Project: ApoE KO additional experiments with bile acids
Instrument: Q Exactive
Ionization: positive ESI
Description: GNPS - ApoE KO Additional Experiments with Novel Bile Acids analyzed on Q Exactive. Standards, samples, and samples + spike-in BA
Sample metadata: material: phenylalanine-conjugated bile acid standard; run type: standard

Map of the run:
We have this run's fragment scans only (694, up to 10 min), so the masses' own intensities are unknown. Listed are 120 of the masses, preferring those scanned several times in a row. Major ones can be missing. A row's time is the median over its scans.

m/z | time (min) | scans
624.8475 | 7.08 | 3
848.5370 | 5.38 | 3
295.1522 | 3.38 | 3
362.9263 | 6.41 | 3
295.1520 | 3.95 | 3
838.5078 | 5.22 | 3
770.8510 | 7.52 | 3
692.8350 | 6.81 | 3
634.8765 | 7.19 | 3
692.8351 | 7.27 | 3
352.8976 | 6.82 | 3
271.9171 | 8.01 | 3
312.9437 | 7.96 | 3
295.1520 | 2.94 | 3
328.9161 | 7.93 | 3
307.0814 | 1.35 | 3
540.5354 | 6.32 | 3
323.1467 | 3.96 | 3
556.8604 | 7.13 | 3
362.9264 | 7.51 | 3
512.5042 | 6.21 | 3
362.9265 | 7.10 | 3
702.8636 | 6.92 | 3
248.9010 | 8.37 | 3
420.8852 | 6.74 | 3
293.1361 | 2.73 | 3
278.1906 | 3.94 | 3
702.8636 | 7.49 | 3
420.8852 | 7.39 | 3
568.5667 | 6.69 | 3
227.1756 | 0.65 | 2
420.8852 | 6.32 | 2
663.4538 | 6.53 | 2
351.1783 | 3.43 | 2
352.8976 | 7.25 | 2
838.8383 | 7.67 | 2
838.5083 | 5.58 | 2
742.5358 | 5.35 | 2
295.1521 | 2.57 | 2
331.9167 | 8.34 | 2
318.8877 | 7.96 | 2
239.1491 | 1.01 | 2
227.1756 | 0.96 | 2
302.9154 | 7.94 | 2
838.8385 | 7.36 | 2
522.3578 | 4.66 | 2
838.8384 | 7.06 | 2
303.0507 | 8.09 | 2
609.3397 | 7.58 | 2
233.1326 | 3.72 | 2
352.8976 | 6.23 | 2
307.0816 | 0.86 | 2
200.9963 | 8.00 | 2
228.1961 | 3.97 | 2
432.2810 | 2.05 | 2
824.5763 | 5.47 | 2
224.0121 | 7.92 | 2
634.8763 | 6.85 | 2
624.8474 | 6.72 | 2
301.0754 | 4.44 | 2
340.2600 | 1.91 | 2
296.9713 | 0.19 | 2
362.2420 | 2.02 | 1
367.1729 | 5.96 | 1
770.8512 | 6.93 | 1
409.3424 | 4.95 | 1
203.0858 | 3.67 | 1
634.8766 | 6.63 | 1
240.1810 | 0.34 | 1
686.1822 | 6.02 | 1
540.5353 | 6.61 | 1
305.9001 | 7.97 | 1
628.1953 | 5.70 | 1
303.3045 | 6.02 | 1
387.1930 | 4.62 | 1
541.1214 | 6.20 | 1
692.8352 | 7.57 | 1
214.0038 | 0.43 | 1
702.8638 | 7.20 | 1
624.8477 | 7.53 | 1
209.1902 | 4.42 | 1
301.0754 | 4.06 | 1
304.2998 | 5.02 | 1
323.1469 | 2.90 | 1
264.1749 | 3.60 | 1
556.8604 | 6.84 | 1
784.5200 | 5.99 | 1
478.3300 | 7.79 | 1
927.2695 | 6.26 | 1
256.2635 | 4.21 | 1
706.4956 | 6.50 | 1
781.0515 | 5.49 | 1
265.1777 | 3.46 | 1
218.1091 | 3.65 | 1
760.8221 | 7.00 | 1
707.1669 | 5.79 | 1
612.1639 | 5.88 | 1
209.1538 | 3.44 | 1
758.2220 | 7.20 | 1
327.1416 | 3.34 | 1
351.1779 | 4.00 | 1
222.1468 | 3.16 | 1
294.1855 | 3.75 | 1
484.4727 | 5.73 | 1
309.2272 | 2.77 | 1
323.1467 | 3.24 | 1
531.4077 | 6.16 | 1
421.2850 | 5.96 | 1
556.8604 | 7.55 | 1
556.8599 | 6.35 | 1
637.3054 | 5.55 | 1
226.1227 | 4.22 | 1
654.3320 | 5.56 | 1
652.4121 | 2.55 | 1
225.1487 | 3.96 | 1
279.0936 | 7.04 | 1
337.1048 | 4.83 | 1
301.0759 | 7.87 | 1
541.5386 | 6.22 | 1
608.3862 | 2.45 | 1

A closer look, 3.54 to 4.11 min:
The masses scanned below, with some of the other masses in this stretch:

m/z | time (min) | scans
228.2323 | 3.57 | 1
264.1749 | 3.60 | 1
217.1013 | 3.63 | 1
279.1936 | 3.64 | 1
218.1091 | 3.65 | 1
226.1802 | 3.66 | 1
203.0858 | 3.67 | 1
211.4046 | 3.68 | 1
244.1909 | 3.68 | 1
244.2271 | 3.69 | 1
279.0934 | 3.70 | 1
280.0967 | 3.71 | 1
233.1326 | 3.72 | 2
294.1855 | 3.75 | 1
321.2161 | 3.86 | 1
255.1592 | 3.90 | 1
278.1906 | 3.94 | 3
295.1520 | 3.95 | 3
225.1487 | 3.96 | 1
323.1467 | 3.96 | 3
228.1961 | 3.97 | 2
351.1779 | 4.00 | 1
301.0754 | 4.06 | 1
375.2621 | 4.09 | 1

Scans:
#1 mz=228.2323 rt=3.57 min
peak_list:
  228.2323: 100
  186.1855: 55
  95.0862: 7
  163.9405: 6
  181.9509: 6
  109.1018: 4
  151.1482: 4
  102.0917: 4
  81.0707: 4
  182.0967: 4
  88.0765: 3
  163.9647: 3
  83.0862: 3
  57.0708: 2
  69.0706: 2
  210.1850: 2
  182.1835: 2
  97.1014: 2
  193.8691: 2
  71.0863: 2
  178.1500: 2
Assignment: C14H30NO+; most likely C14H29NO as [M+H]+. No structure assigned. Confidence 0.95.
Possible structures for C14H29NO [M+H]+ (probability): 0.19 N-propan-2-ylundecanamide, CCCCCCCCCCC(=O)NC(C)C; 0.08 N-propylundecanamide, CCCCCCCCCCC(=O)NCCC; 0.04 NN-Dimethyllauramide, CCCCCCCCCCCC(=O)N(C)C; 0.69 other
Assigned peaks: 228.2323 = precursor; 186.1855 = C11H24NO+ loss of C3H6; 151.1482 = C11H19+; 109.1018 = C8H13+; 102.0917 = C5H12NO+; 95.0862 = C7H11+; 88.0765 = C4H10NO+; 83.0862 = C6H11+; 81.0707 = C6H9+; 69.0706 = C5H9+; 57.0708 = C4H9+

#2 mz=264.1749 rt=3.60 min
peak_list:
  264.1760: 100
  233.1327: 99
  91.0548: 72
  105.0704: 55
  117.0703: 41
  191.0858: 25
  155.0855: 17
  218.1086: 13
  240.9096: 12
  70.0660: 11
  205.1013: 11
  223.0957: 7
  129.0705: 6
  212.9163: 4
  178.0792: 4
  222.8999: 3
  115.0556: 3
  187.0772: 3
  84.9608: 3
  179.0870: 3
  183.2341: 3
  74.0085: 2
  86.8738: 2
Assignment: [M+H]+ of C19H21N, probably Nortriptyline, CNCCC=C1c2ccccc2CCc2ccccc21. Confidence 0.75. Class: Dibenzocycloheptenes.
Possible structures for C19H21N [M+H]+ (probability): 0.75 Nortriptyline, CNCCC=C1c2ccccc2CCc2ccccc21; 0.25 other
Assigned peaks: 264.1760 = precursor; 233.1327 = C18H17+ loss of CH5N; 218.1086 = C17H14+•; 205.1013 = C16H13+ (*C=C1c2ccccc2CCc2ccccc21); 191.0858 = C15H11+ loss of C4H11N; 155.0855 = C12H11+; 129.0705 = C10H9+; 117.0703 = C9H9+; 105.0704 = C8H9+; 91.0548 = C7H7+ benzyl/tropylium; 70.0660 = C4H8N+

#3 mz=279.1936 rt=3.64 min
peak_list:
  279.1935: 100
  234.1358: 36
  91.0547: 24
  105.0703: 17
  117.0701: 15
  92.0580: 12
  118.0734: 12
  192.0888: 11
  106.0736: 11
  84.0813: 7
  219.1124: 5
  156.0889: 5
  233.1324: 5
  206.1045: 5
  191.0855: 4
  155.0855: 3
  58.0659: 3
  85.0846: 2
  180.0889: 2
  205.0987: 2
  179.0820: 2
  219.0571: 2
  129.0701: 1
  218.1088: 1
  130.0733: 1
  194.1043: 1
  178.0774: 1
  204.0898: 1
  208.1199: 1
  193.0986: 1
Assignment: Best ion formula, uncertain: C20H24N+. What was isolated is the M+1 isotope of that ion.

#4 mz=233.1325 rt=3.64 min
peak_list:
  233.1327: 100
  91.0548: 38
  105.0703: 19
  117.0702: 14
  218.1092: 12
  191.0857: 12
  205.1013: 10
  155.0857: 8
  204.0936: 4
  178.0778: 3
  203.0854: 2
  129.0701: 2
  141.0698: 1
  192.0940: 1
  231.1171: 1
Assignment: Composition C18H17+; not identified further. Confidence 1.00.
Assigned peaks: 233.1327 = precursor; 218.1092 = C17H14+•; 205.1013 = C16H13+ loss of C2H4; 204.0936 = C16H12+•; 203.0854 = C16H11+ loss of C2H6; 191.0857 = C15H11+ loss of C3H6; 155.0857 = C12H11+ loss of C6H6; 129.0701 = C10H9+; 117.0702 = C9H9+; 105.0703 = C8H9+; 91.0548 = C7H7+

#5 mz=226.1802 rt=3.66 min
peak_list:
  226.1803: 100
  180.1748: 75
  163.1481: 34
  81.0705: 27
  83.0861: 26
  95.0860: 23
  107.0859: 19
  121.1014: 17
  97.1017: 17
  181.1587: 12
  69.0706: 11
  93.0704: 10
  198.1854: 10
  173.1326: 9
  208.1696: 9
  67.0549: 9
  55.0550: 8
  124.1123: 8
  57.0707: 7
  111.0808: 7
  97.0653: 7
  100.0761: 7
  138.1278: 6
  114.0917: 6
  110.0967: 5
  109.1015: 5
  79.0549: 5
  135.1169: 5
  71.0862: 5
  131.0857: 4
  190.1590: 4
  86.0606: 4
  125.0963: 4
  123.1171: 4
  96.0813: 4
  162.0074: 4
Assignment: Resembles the [M+H-H2O]+ spectrum of FA 13:1;O2 (m/z 227.1642); the precursor differs by +HN -O. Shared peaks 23, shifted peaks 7. Ion formula C13H24NO2+. Suggests O replaced by NH (such as acid to amide). The formula is firmer than the structure.
Assigned peaks: 226.1803 = precursor; 181.1587 = C12H21O+ loss of CH3NO; 180.1748 = C12H22N+ loss of CH2O2; 163.1481 = C12H19+ loss of CH5NO2; 138.1278 = C9H16N+ loss of C4H8O2; 135.1169 = C10H15+ loss of C3H9NO2; 125.0963 = C8H13O+; 124.1123 = C8H14N+; 123.1171 = C9H15+; 121.1014 = C9H13+; 114.0917 = C6H12NO+; 111.0808 = C7H11O+; 110.0967 = C7H12N+; 109.1015 = C8H13+; 107.0859 = C8H11+; 100.0761 = C5H10NO+; 97.1017 = C7H13+; 97.0653 = C6H9O+; 96.0813 = C6H10N+; 95.0860 = C7H11+; 93.0704 = C7H9+; 83.0861 = C6H11+; 81.0705 = C6H9+; 79.0549 = C6H7+; 71.0862 = C5H11+; 69.0706 = C5H9+; 67.0549 = C5H7+; 57.0707 = C4H9+; 55.0550 = C4H7+

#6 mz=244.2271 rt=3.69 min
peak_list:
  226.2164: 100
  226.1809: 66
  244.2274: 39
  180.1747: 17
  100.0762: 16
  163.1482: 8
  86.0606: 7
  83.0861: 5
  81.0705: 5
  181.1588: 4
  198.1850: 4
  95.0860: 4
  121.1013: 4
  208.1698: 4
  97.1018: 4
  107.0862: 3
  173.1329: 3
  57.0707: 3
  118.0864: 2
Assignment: C14H30NO2+; most likely C14H29NO2 as [M+H]+. No structure assigned. Confidence 0.83.
Assigned peaks: 244.2274 = precursor; 226.2164 = C14H28NO+ loss of H2O; 198.1850 = C12H24NO+ loss of C2H6O; 181.1588 = C12H21O+; 180.1747 = C12H22N+; 163.1482 = C12H19+; 121.1013 = C9H13+; 100.0762 = C5H10NO+; 95.0860 = C7H11+; 86.0606 = C4H8NO+; 83.0861 = C6H11+; 81.0705 = C6H9+

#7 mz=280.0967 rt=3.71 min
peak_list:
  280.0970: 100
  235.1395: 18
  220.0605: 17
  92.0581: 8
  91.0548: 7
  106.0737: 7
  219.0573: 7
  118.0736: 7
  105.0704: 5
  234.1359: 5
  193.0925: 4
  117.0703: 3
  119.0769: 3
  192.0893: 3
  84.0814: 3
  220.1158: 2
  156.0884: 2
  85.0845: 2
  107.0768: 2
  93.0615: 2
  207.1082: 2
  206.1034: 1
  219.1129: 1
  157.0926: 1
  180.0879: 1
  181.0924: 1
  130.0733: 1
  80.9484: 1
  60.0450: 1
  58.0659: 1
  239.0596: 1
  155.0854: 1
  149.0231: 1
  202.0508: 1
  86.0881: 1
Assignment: By mass alone: 117.0703 C9H9+, 105.0704 C8H9+, 91.0548 C7H7+, 84.0814 C5H10N+. Possible markers: 91.0548 (benzyl or tropylium). Formula: undetermined. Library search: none.

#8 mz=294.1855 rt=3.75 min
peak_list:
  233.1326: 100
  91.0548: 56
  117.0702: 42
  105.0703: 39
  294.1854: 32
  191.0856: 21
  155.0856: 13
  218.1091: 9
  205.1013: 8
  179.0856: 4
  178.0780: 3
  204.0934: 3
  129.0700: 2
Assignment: Composition C20H24NO+; not identified further. Confidence 1.00. Class: Dibenzocycloheptenes.
Assigned peaks: 294.1854 = precursor; 233.1326 = C18H17+ loss of C2H7NO; 205.1013 = C16H13+ loss of C4H11NO; 191.0856 = C15H11+; 155.0856 = C12H11+; 117.0702 = C9H9+; 105.0703 = C8H9+; 91.0548 = C7H7+

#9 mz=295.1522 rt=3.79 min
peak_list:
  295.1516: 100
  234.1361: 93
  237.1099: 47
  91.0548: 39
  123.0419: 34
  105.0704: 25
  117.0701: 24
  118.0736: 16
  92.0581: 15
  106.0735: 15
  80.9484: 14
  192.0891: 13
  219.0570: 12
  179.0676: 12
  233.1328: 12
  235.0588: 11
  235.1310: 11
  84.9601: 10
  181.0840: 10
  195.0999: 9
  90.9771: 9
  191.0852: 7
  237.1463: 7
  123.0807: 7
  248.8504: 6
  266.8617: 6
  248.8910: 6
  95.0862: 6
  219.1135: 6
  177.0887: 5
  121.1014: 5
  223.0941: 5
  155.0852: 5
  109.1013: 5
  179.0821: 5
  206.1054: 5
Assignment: Mass differences fit C2H4O2 to 235.1310. By mass alone: 123.0807 C8H11O+, 121.1014 C9H13+, 117.0701 C9H9+, 109.1013 C8H13+, 105.0704 C8H9+, 95.0862 C7H11+, 91.0548 C7H7+. Possible markers: 91.0548 (benzyl or tropylium). Formula: undetermined. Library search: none.

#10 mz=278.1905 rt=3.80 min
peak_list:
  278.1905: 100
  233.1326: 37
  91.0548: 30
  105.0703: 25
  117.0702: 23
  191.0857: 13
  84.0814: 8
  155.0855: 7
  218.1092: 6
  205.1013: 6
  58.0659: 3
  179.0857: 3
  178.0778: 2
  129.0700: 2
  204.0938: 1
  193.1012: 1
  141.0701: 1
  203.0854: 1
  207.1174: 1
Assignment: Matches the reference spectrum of Amitriptyline. Formula C20H23N, ion [M+H]+, structure CN(C)CCC=C1c2ccccc2CCc2ccccc21. Belongs to Dibenzocycloheptenes.
Assigned peaks: 278.1905 = precursor; 233.1326 = C18H17+ loss of C2H7N; 218.1092 = C17H14+•; 207.1174 = C16H15+ (*C=C1c2ccccc2CCc2ccccc21); 205.1013 = C16H13+ (*C=C1c2ccccc2CCc2ccccc21); 193.1012 = C15H13+ loss of C5H11N; 191.0857 = C15H11+ loss of C5H13N; 179.0857 = C14H11+ loss of C6H13N; 155.0855 = C12H11+; 141.0701 = C11H9+; 129.0700 = C10H9+; 117.0702 = C9H9+; 105.0703 = C8H9+; 91.0548 = C7H7+ benzyl/tropylium; 84.0814 = C5H10N+; 58.0659 = C3H8N+ dimethyliminium

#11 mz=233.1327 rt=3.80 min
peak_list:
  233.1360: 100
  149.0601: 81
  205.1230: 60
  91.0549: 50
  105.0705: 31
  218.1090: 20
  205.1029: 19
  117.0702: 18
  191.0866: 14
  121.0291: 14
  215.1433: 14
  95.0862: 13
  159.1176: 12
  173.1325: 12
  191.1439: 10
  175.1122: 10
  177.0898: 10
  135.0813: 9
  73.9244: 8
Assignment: Mass differences fit C3H6 to 191.0866. By mass alone: 159.1176 C12H15+, 105.0705 C8H9+, 95.0862 C7H11+, 91.0549 C7H7+. Possible markers: 91.0549 (benzyl or tropylium). Formula: undetermined. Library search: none.

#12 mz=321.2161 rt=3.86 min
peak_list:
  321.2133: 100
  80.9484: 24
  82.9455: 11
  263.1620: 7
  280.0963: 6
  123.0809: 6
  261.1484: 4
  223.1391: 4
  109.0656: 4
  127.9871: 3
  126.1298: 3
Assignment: By mass alone: 123.0809 C8H11O+, 109.0656 C7H9O+. Formula: undetermined. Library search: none.

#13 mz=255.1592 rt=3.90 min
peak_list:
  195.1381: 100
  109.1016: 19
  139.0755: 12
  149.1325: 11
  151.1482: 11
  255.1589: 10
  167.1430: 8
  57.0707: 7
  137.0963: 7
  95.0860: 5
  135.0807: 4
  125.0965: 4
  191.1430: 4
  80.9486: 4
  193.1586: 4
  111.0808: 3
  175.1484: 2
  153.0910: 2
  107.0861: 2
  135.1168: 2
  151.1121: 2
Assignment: Composition C14H23O4+; not identified further. Confidence 0.99.
Assigned peaks: 255.1589 = precursor; 195.1381 = C12H19O2+ loss of C2H4O2; 191.1430 = C13H19O+ loss of CH2O2 + H2O; 167.1430 = C11H19O+ loss of C3H4O3; 151.1482 = C11H19+; 149.1325 = C11H17+; 139.0755 = C8H11O2+; 137.0963 = C9H13O+; 135.0807 = C9H11O+; 125.0965 = C8H13O+; 109.1016 = C8H13+; 95.0860 = C7H11+; 57.0707 = C4H9+

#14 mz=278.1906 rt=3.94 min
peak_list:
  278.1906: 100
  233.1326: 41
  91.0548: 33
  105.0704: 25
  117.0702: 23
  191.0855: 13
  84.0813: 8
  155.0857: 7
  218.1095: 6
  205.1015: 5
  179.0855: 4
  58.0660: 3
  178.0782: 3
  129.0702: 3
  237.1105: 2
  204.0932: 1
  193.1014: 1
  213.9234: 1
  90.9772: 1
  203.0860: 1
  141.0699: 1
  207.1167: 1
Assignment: Amitriptyline, C20H23N, [M+H]+, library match (level 2). SMILES CN(C)CCC=C1c2ccccc2CCc2ccccc21. Class: Dibenzocycloheptenes.
Assigned peaks: 278.1906 = precursor; 233.1326 = C18H17+ loss of C2H7N; 218.1095 = C17H14+•; 207.1167 = C16H15+ (*C=C1c2ccccc2CCc2ccccc21); 205.1015 = C16H13+ (*C=C1c2ccccc2CCc2ccccc21); 193.1014 = C15H13+ loss of C5H11N; 191.0855 = C15H11+ loss of C5H13N; 179.0855 = C14H11+ loss of C6H13N; 155.0857 = C12H11+; 141.0699 = C11H9+; 129.0702 = C10H9+; 117.0702 = C9H9+; 105.0704 = C8H9+; 91.0548 = C7H7+ benzyl/tropylium; 84.0813 = C5H10N+; 58.0660 = C3H8N+ dimethyliminium

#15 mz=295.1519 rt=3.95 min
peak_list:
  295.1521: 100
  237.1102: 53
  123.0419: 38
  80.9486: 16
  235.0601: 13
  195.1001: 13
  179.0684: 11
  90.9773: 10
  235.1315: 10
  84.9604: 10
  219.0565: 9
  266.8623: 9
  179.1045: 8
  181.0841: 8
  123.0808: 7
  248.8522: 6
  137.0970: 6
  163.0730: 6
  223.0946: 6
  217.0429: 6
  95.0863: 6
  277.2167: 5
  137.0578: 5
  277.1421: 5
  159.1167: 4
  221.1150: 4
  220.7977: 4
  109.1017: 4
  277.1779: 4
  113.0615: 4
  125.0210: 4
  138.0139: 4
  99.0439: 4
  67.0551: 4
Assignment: Best ion formula, uncertain: C14H24NaO5+. Confidence 0.65.
Assigned peaks: 295.1521 = precursor; 277.1421 = C14H22NaO4+ loss of H2O; 237.1102 = C11H18NaO4+ loss of C3H6O; 235.1315 = C12H20NaO3+ loss of C2H4O2; 223.0946 = C10H16NaO4+ loss of C4H8O; 221.1150 = C11H18NaO3+ loss of C3H6O2; 195.1001 = C9H16NaO3+; 181.0841 = C8H14NaO3+; 179.1045 = C9H16NaO2+; 179.0684 = C8H12NaO3+; 163.0730 = C8H12NaO2+; 159.1167 = C12H15+; 137.0970 = C9H13O+; 137.0578 = C6H10NaO2+; 125.0210 = C4H6NaO3+; 123.0808 = C8H11O+; 123.0419 = C5H8NaO2+; 109.1017 = C8H13+; 99.0439 = C5H7O2+; 95.0863 = C7H11+; 67.0551 = C5H7+

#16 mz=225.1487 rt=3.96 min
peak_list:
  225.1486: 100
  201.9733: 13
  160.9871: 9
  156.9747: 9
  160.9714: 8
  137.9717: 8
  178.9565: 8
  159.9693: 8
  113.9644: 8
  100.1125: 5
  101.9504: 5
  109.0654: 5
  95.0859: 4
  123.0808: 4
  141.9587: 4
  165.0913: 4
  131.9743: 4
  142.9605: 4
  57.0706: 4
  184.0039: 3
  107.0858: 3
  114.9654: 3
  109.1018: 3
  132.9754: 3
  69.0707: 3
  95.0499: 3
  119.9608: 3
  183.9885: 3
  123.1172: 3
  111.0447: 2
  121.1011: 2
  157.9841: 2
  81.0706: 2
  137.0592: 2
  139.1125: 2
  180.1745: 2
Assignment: Best ion formula, uncertain: C13H21O3+.

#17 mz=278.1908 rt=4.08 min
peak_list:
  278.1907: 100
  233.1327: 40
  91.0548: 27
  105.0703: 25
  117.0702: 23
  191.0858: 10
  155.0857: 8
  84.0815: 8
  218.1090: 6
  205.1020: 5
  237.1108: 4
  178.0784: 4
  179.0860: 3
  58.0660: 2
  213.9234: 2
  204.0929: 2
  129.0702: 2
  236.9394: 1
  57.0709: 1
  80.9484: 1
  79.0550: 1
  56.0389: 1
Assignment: [M+H]+ of Amitriptyline (C20H23N); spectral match. CN(C)CCC=C1c2ccccc2CCc2ccccc21. (Benzenoids > Dibenzocycloheptenes).
Assigned peaks: 278.1907 = precursor; 233.1327 = C18H17+ loss of C2H7N; 218.1090 = C17H14+•; 205.1020 = C16H13+ (*C=C1c2ccccc2CCc2ccccc21); 191.0858 = C15H11+ loss of C5H13N; 179.0860 = C14H11+ loss of C6H13N; 155.0857 = C12H11+; 129.0702 = C10H9+; 117.0702 = C9H9+; 105.0703 = C8H9+; 91.0548 = C7H7+ benzyl/tropylium; 84.0815 = C5H10N+; 58.0660 = C3H8N+ dimethyliminium

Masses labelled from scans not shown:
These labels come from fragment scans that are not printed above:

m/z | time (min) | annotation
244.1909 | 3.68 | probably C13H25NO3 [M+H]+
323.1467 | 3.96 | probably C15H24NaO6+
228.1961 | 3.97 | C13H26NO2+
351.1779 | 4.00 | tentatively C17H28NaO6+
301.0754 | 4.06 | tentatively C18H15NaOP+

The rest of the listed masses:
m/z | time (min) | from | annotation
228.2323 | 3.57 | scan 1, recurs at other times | probably C14H29NO [M+H]+ (perhaps background, or a peak's tail)
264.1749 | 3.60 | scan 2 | likely Nortriptyline, C19H21N [M+H]+
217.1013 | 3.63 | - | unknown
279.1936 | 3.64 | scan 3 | perhaps an isotope peak of C20H24N+
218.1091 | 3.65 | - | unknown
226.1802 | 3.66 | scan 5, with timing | probably [M+H-H2O]+ of the molecule that gives 244.1909 (C13H25NO3)
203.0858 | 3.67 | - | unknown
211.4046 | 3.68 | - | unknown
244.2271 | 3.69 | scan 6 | probably C14H29NO2 [M+H]+
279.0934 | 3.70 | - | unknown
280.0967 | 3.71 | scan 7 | unknown
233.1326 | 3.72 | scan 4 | C18H17+
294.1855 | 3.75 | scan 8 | C20H24NO+
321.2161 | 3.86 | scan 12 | unknown
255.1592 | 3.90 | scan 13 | C14H23O4+
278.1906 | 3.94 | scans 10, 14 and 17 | putatively Amitriptyline, C20H23N [M+H]+
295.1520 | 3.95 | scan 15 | tentatively C14H24NaO5+
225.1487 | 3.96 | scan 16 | tentatively C13H21O3+
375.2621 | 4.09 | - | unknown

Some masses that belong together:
- At 3.68 min, 2 masses probably come from one molecule, C13H25NO3: 244.1909 [M+H]+ and 226.1802 [M+H-H2O]+.